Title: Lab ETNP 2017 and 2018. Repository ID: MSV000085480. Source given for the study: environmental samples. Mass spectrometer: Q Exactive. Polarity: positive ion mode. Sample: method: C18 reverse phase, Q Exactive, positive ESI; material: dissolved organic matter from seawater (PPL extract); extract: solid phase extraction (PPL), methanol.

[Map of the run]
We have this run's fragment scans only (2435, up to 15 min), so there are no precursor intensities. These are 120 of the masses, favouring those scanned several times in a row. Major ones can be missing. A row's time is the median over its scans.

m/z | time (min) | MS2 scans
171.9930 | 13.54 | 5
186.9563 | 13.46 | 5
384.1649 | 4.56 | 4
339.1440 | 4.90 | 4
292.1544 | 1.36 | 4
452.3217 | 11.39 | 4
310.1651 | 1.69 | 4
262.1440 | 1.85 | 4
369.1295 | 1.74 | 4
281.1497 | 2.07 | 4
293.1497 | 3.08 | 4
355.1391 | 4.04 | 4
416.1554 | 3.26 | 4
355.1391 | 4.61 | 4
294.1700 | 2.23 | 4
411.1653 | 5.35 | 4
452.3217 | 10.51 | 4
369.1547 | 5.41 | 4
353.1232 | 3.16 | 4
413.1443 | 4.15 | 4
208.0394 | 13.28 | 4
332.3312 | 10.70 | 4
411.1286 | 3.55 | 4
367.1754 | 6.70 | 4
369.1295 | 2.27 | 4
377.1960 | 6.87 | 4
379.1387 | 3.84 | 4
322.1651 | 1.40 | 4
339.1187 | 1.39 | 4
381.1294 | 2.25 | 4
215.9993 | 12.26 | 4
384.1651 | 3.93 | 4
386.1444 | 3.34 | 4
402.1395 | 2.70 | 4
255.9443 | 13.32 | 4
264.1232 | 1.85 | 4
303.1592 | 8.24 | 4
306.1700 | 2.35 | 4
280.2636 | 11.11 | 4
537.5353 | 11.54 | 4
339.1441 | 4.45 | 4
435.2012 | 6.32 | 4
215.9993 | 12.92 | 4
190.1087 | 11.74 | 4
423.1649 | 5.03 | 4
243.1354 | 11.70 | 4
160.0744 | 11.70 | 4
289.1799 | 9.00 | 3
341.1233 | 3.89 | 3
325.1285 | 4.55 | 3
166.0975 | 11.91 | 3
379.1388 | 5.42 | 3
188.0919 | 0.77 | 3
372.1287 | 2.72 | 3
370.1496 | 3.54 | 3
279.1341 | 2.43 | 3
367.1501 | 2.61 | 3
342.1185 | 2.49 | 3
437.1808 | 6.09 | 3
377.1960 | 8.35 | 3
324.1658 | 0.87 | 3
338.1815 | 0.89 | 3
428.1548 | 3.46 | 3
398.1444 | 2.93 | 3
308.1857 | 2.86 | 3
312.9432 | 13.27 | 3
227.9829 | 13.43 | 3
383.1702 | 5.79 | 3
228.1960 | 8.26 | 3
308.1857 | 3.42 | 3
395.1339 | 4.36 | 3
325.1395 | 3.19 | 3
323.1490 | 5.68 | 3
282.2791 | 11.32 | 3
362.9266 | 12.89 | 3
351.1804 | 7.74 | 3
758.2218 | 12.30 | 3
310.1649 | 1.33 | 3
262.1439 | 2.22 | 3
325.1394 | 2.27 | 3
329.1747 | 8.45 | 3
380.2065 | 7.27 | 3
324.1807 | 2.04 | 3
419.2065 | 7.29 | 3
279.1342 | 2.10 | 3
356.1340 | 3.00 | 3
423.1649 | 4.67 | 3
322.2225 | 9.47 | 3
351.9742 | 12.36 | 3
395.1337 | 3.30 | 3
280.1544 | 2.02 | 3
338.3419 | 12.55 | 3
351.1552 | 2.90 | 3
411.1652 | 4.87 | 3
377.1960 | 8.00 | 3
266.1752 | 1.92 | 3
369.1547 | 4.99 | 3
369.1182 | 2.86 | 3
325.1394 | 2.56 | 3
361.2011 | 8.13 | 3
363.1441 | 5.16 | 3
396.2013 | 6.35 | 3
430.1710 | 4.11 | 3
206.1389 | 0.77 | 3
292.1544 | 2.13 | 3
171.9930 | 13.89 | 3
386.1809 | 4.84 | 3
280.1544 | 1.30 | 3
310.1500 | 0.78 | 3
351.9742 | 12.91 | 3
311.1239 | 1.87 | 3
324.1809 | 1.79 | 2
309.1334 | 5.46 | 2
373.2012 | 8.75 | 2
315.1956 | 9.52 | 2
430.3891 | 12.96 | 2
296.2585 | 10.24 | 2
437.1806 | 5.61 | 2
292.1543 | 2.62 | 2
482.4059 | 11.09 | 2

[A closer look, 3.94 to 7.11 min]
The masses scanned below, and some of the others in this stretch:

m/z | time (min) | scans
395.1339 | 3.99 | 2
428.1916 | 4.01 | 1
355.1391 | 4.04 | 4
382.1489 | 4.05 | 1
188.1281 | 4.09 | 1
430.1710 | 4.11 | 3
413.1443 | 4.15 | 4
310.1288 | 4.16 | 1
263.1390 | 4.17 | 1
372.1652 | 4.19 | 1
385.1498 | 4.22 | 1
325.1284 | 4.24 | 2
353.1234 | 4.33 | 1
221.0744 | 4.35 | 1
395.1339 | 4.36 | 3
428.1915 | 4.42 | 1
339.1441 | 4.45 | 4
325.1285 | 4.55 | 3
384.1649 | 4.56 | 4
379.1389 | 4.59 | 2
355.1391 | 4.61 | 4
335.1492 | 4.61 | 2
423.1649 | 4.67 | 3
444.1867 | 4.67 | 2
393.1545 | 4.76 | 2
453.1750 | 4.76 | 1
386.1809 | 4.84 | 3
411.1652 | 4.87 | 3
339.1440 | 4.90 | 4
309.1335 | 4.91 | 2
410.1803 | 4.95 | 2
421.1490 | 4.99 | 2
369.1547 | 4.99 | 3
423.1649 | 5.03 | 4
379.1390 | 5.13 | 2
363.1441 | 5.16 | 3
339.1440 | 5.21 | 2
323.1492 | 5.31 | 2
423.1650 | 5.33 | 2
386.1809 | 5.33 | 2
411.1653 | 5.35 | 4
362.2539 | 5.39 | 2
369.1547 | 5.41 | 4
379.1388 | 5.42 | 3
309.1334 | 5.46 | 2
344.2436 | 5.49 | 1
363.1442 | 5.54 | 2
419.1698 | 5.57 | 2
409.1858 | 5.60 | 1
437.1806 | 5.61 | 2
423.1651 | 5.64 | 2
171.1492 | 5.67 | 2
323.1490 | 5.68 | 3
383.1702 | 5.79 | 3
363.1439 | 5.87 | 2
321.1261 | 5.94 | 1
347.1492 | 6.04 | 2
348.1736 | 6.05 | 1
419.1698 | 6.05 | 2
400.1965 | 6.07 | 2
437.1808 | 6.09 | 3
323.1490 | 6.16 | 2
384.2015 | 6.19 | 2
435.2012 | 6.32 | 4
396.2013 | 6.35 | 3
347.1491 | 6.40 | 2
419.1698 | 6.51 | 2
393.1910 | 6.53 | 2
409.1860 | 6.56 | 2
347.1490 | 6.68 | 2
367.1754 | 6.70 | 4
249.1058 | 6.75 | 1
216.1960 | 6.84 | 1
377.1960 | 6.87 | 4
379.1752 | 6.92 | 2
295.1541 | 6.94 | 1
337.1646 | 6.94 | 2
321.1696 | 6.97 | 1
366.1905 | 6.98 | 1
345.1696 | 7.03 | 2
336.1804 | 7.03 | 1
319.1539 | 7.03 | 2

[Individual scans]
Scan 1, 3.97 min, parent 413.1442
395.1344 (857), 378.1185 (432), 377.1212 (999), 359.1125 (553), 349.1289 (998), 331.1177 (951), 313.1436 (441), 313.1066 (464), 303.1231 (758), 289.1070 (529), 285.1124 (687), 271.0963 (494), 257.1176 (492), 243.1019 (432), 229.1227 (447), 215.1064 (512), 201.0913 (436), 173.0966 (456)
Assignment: Peaks explained: 395.1344 C19H23O9+, 359.1125 C19H19O7+, 349.1289 C18H21O7+, 331.1177 C18H19O6+, 303.1231 C17H19O5+, 285.1124 C17H17O4+. C19H25O10+; most likely C19H24O10 as [M+H]+. No structure assigned.

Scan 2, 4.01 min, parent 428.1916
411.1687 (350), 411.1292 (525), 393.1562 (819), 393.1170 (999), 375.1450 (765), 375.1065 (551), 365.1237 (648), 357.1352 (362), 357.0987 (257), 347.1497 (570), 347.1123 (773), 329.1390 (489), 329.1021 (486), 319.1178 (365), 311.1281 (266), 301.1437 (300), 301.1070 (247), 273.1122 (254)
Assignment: Fragment formulas: 375.1450 C20H23O7+, 365.1237 C18H21O8+, 347.1497 C19H23O6+, 347.1123 C18H19O7+. C20H30NO9+; most likely C20H26O9 as [M+NH4]+. No structure assigned.

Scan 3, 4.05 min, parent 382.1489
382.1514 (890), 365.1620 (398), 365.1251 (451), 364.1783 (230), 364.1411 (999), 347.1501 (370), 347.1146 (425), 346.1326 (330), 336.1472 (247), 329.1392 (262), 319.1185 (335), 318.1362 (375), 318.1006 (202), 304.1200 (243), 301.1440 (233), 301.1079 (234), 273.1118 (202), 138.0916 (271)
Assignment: Best ion formula, uncertain: C18H24NO8+. This scan alone may not settle the call.

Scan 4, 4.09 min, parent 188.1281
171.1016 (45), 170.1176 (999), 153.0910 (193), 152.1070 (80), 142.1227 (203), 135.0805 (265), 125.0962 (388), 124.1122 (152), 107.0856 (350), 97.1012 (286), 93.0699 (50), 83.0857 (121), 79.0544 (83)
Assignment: Tentatively 9-amino-9-oxononanoic acid, NC(=O)CCCCCCCC(=O)O (C9H17NO3, [M+H]+). Class: Fatty Acyls.
Structure candidates for C9H17NO3 [M+H]+, most likely first:
- 9-amino-9-oxononanoic acid, NC(=O)CCCCCCCC(=O)O: 0.53
- 8-amino-7-oxononanoic acid, CC(N)C(=O)CCCCCC(=O)O: 0.07
- 8-amino-2-methyl-8-oxooctanoic acid, CC(CCCCCC(N)=O)C(=O)O: 0.05
- something else: 0.35

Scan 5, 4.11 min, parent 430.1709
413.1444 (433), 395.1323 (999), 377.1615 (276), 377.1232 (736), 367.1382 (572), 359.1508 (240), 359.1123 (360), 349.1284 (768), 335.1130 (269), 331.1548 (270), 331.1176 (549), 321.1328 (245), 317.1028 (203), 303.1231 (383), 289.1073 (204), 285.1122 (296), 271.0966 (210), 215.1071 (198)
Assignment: Elutes with scan 1, and the two masses fit one molecule, C19H24O10, as [M+H]+ there and [M+NH4]+ here. That would make the ion C19H28NO10+.

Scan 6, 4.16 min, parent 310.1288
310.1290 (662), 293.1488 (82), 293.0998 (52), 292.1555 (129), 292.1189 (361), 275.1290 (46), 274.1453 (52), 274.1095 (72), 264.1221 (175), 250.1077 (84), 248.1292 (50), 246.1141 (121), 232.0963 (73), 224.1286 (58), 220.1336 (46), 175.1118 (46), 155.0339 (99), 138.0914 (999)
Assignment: Fragments: 292.1189 C15H18NO5+, 250.1077 C13H16NO4+, 155.0339 C7H7O4+, 138.0914 C8H12NO+. C15H20NO6+; most likely C15H19NO6 as [M+H]+. No structure assigned.

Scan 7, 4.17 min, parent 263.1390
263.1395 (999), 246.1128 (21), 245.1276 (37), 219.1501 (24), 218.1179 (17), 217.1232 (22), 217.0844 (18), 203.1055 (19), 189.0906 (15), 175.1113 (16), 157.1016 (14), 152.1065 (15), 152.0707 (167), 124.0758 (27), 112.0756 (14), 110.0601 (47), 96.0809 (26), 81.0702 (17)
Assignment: Composition C14H19N2O3+; not identified further. This scan alone may not settle the call.

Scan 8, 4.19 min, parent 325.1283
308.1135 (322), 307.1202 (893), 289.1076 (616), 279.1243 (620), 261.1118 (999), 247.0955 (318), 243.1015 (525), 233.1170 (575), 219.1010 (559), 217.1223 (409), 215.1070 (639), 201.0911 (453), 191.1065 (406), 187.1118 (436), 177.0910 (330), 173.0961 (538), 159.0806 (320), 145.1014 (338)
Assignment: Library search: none. No formula scored well. Losses from the precursor: 2 H2O to 289.1076, CH2O2 + H2O to 261.1118. Small ions: 145.1014 C11H13+.

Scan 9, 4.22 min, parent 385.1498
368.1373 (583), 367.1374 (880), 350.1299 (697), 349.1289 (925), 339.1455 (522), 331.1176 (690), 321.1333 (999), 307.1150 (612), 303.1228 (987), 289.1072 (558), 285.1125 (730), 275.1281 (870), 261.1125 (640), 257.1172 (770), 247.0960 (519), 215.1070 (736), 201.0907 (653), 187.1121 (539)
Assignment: Assigned ions: 349.1289 C18H21O7+, 321.1333 C17H21O6+, 303.1228 C17H19O5+, 275.1281 C16H19O4+. C18H25O9+; most likely C18H24O9 as [M+H]+. No structure assigned.

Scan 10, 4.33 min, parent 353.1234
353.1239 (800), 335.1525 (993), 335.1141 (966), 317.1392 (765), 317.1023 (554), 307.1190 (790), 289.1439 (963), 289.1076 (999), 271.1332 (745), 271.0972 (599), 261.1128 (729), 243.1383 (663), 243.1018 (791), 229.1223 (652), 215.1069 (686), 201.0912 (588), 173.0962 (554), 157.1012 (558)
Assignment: C17H21O8+; most likely C17H20O8 as [M+H]+. No structure assigned.

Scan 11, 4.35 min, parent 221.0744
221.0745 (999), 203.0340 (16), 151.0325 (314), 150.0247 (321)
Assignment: C11H13N2OS+; most likely C11H12N2OS as [M+H]+. No structure assigned.
Structure candidates for C11H12N2OS [M+H]+, most likely first:
- 3-(1H-benzimidazol-2-ylsulfanyl)butan-2-one, CC(=O)C(C)Sc1nc2ccccc2[nH]1: 0.49
- 1-(1H-benzimidazol-2-ylsulfanyl)butan-2-one, CCC(=O)CSc1nc2ccccc2[nH]1: 0.03
- something else: 0.48

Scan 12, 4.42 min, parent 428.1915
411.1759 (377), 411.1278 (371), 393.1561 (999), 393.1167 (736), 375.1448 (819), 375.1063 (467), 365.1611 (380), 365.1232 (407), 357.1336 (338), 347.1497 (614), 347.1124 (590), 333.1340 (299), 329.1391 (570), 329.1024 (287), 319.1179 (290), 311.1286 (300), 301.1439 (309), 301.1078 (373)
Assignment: C20H30NO9+; most likely C20H26O9 as [M+NH4]+. No structure assigned.

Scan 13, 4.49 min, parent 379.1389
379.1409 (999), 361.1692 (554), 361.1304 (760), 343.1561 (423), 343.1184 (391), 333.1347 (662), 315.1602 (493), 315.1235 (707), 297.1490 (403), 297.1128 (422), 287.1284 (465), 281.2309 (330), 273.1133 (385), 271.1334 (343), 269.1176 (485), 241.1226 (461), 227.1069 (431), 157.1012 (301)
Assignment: Composition C19H23O8+; not identified further.

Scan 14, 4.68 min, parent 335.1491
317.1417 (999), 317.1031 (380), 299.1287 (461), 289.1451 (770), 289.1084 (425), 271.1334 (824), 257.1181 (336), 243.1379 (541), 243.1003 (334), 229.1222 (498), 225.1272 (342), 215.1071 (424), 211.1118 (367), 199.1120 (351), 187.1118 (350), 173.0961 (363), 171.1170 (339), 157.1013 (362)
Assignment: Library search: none. No formula scored well. Losses from the precursor: 2 H2O to 299.1287, C2H6O to 289.1084, CH2O2 + H2O to 271.1334, C6H10O5 to 173.0961. Small ions: 171.1170 C13H15+, 157.1013 C12H13+.

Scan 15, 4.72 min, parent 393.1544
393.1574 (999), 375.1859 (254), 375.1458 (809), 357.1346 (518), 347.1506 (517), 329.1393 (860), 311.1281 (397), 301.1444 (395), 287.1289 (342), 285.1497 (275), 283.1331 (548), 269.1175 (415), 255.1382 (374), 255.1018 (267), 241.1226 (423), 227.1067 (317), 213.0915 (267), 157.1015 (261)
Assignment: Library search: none. No formula scored well. Losses from the precursor: 2 H2O to 357.1346, CH2O2 + H2O to 329.1393, C6H12O6 to 213.0915. Small ions: 157.1015 C12H13+.

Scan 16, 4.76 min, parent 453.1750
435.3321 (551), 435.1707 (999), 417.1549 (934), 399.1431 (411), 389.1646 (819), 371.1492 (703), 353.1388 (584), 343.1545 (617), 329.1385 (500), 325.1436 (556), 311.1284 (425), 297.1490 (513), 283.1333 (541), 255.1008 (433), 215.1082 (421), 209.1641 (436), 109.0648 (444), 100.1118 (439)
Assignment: Likely metal adduct ion.

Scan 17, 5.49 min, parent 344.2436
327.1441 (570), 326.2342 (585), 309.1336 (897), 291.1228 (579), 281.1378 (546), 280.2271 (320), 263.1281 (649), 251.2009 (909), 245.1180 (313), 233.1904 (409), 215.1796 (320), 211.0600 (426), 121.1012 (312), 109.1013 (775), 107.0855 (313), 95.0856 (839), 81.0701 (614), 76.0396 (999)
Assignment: C18H34NO5+; most likely C18H33NO5 as [M+H]+. No structure assigned. Class: Carboxylic acids and derivatives.
Structure candidates for C18H33NO5 [M+H]+, most likely first:
- O=C(O)CNC(=O)CCCCCCCCC(=O)CCCCCCO (in silico): 0.12
- 16-(carboxymethylamino)-16-oxohexadecanoic acid, O=C(O)CCCCCCCCCCCCCCC(=O)NCC(=O)O (in silico): 0.03
- something else: 0.85

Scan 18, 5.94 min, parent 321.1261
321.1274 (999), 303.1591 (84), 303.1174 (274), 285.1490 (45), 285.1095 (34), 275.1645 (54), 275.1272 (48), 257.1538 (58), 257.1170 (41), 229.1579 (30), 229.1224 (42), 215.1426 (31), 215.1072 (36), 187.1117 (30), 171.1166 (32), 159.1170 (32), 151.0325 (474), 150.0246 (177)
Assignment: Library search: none. Candidate ion formulas, none certain: C16H21N2O3S+, score 0.55. If right, neutral C16H20N2O3S, [M+H]+. Small ions: 171.1166 C13H15+, 159.1170 C12H15+.

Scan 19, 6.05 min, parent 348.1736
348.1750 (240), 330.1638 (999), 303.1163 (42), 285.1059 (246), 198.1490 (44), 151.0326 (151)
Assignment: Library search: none. Candidate ion formulas, none certain: C18H26N3O2S+, score 0.79. If right, neutral C18H25N3O2S, [M+H]+. Losses from the precursor: H2O to 330.1638.

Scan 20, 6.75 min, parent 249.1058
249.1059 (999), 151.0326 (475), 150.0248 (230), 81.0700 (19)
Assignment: Best ion formula, uncertain: C13H17N2OS+.

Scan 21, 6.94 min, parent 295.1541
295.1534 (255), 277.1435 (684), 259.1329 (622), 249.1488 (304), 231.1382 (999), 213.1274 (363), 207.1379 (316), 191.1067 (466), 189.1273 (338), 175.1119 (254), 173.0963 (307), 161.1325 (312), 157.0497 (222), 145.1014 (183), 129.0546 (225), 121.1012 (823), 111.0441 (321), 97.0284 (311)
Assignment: C16H23O5+; most likely C16H22O5 as [M+H]+. No structure assigned.

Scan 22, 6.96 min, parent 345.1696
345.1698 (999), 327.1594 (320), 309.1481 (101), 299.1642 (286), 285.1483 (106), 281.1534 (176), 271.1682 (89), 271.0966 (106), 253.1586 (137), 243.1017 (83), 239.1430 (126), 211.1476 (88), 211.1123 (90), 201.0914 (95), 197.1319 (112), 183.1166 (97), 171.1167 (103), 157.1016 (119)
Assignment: Composition C20H25O5+; not identified further.

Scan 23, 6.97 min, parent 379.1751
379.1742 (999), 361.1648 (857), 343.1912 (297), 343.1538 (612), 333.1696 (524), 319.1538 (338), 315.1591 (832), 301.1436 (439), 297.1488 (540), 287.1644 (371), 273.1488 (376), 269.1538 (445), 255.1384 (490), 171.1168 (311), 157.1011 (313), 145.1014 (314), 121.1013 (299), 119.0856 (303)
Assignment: C20H27O7+; most likely C20H26O7 as [M+H]+. No structure assigned.

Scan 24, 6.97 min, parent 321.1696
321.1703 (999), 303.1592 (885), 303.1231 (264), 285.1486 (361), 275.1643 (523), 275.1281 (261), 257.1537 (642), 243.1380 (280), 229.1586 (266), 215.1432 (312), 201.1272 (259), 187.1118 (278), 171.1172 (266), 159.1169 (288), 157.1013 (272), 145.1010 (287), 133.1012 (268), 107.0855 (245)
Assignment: C18H25O5+; most likely C18H24O5 as [M+H]+. No structure assigned.

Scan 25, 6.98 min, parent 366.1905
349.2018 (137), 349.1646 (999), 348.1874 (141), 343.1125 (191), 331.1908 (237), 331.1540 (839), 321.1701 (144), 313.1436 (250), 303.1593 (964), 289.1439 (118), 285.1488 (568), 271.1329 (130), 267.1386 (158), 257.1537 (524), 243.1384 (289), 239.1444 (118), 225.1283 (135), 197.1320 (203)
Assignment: Fragment formulas: 349.1646 C19H25O6+, 331.1540 C19H23O5+, 303.1593 C18H23O4+. C19H28NO6+; most likely C19H24O6 as [M+NH4]+. No structure assigned.

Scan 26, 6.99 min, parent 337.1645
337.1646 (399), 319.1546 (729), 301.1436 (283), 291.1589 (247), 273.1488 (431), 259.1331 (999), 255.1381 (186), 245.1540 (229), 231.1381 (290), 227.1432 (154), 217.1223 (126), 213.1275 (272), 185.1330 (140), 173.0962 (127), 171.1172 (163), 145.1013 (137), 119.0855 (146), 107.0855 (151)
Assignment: C18H25O6+; most likely C18H24O6 as [M+H]+. No structure assigned.

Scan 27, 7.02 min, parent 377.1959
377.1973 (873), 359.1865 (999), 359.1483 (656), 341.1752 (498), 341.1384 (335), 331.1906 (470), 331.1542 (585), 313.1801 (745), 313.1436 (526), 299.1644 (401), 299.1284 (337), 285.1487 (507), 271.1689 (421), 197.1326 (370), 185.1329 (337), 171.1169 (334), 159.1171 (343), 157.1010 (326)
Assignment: C21H29O6+; most likely C21H28O6 as [M+H]+. No structure assigned.

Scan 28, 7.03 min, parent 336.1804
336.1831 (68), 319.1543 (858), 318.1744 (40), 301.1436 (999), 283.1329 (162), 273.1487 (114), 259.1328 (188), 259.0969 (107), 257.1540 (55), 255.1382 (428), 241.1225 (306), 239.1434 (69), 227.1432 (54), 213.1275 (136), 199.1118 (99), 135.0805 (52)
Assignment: C18H26NO5+; most likely C18H22O5 as [M+NH4]+. No structure assigned.

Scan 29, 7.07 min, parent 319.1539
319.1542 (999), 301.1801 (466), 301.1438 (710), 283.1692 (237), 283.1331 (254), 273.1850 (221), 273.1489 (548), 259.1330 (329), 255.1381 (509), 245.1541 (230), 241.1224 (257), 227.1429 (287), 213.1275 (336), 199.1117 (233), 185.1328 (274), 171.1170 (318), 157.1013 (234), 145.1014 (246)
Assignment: Peaks explained: 301.1438 C18H21O4+, 273.1489 C17H21O3+, 259.1330 C16H19O3+, 255.1381 C17H19O2+, 213.1275 C15H17O+, 171.1170 C13H15+. Composition C18H23O5+; not identified further.

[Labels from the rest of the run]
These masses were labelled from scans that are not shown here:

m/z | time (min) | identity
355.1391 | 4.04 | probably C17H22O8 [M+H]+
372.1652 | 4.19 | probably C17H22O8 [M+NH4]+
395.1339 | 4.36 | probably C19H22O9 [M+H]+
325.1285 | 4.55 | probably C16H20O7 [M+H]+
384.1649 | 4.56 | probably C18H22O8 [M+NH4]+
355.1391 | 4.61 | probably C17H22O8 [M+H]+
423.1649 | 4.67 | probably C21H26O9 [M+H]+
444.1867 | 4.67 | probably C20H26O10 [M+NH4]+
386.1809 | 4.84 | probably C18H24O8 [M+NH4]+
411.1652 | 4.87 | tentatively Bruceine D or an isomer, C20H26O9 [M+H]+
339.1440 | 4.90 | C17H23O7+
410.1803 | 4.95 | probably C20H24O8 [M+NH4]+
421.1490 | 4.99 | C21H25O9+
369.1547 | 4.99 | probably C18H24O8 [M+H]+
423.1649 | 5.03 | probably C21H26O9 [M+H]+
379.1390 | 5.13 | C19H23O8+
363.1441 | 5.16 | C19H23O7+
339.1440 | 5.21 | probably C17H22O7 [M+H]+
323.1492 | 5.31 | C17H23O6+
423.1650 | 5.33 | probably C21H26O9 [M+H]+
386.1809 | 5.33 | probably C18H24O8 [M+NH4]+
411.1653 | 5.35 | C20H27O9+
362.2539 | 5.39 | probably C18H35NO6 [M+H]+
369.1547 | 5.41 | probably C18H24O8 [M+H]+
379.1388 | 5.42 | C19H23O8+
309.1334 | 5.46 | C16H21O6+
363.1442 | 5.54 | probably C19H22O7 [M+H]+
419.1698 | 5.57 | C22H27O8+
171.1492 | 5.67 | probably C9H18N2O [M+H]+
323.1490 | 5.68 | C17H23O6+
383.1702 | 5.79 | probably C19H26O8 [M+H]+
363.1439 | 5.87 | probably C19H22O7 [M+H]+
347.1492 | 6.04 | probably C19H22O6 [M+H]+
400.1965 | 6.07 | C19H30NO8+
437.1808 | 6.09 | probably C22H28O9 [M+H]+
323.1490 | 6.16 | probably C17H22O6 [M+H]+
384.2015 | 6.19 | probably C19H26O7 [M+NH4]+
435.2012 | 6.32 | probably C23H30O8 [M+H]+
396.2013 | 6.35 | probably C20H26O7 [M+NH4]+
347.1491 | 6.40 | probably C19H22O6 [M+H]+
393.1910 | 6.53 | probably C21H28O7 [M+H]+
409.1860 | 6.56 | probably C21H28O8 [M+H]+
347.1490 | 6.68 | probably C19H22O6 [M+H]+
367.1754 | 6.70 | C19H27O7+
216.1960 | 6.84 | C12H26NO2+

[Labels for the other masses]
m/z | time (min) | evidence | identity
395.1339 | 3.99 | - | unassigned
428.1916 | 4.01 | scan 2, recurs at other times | probably C20H26O9 [M+NH4]+ (perhaps background, or a peak's tail)
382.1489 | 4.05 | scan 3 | tentatively C18H24NO8+
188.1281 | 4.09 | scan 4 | tentatively 9-amino-9-oxononanoic acid, C9H17NO3 [M+H]+
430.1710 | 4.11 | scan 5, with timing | probably [M+NH4]+ of the molecule that gives 413.1443 (C19H24O10)
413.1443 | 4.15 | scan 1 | probably C19H24O10 [M+H]+
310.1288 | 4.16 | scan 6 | probably C15H19NO6 [M+H]+
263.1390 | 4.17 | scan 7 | probably C14H19N2O3+
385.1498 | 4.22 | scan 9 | probably C18H24O9 [M+H]+
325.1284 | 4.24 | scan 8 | unassigned
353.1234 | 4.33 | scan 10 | probably C17H20O8 [M+H]+
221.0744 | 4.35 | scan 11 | probably C11H12N2OS [M+H]+
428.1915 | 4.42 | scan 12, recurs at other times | probably C20H26O9 [M+NH4]+ (perhaps background, or a peak's tail)
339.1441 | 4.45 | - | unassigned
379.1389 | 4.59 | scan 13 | C19H23O8+
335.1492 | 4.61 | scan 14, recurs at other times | unassigned (perhaps background, or a peak's tail)
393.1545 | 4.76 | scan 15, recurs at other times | unassigned (perhaps background, or a peak's tail)
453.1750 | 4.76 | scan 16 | probably a metal adduct ion
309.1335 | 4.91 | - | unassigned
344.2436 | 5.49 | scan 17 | probably C18H33NO5 [M+H]+
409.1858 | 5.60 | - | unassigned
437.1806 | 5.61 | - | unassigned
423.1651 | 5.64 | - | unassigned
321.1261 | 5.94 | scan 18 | unassigned
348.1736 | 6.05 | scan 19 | unassigned
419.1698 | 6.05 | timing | probably [M+H-H2O]+ of the molecule that gives 437.1808 (C22H28O9)
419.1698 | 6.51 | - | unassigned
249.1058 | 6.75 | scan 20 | tentatively C13H17N2OS+
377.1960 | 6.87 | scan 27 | probably C21H28O6 [M+H]+
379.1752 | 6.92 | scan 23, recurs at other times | probably C20H26O7 [M+H]+ (perhaps background, or a peak's tail)
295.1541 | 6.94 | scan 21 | probably C16H22O5 [M+H]+
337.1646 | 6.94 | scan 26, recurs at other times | probably C18H24O6 [M+H]+ (perhaps background, or a peak's tail)
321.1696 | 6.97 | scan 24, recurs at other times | probably C18H24O5 [M+H]+ (perhaps background, or a peak's tail)
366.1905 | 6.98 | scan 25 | probably C19H24O6 [M+NH4]+
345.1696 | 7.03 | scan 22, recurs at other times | C20H25O5+ (perhaps background, or a peak's tail)
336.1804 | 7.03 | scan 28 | probably C18H22O5 [M+NH4]+
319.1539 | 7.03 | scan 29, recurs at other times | C18H23O5+ (perhaps background, or a peak's tail)

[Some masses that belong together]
- At 4.15 min, 2 masses probably come from one molecule, C19H24O10: 413.1443 [M+H]+ and 430.1710 [M+NH4]+.
- At 6.09 min, 2 masses probably come from one molecule, C22H28O9: 437.1808 [M+H]+ and 419.1698 [M+H-H2O]+.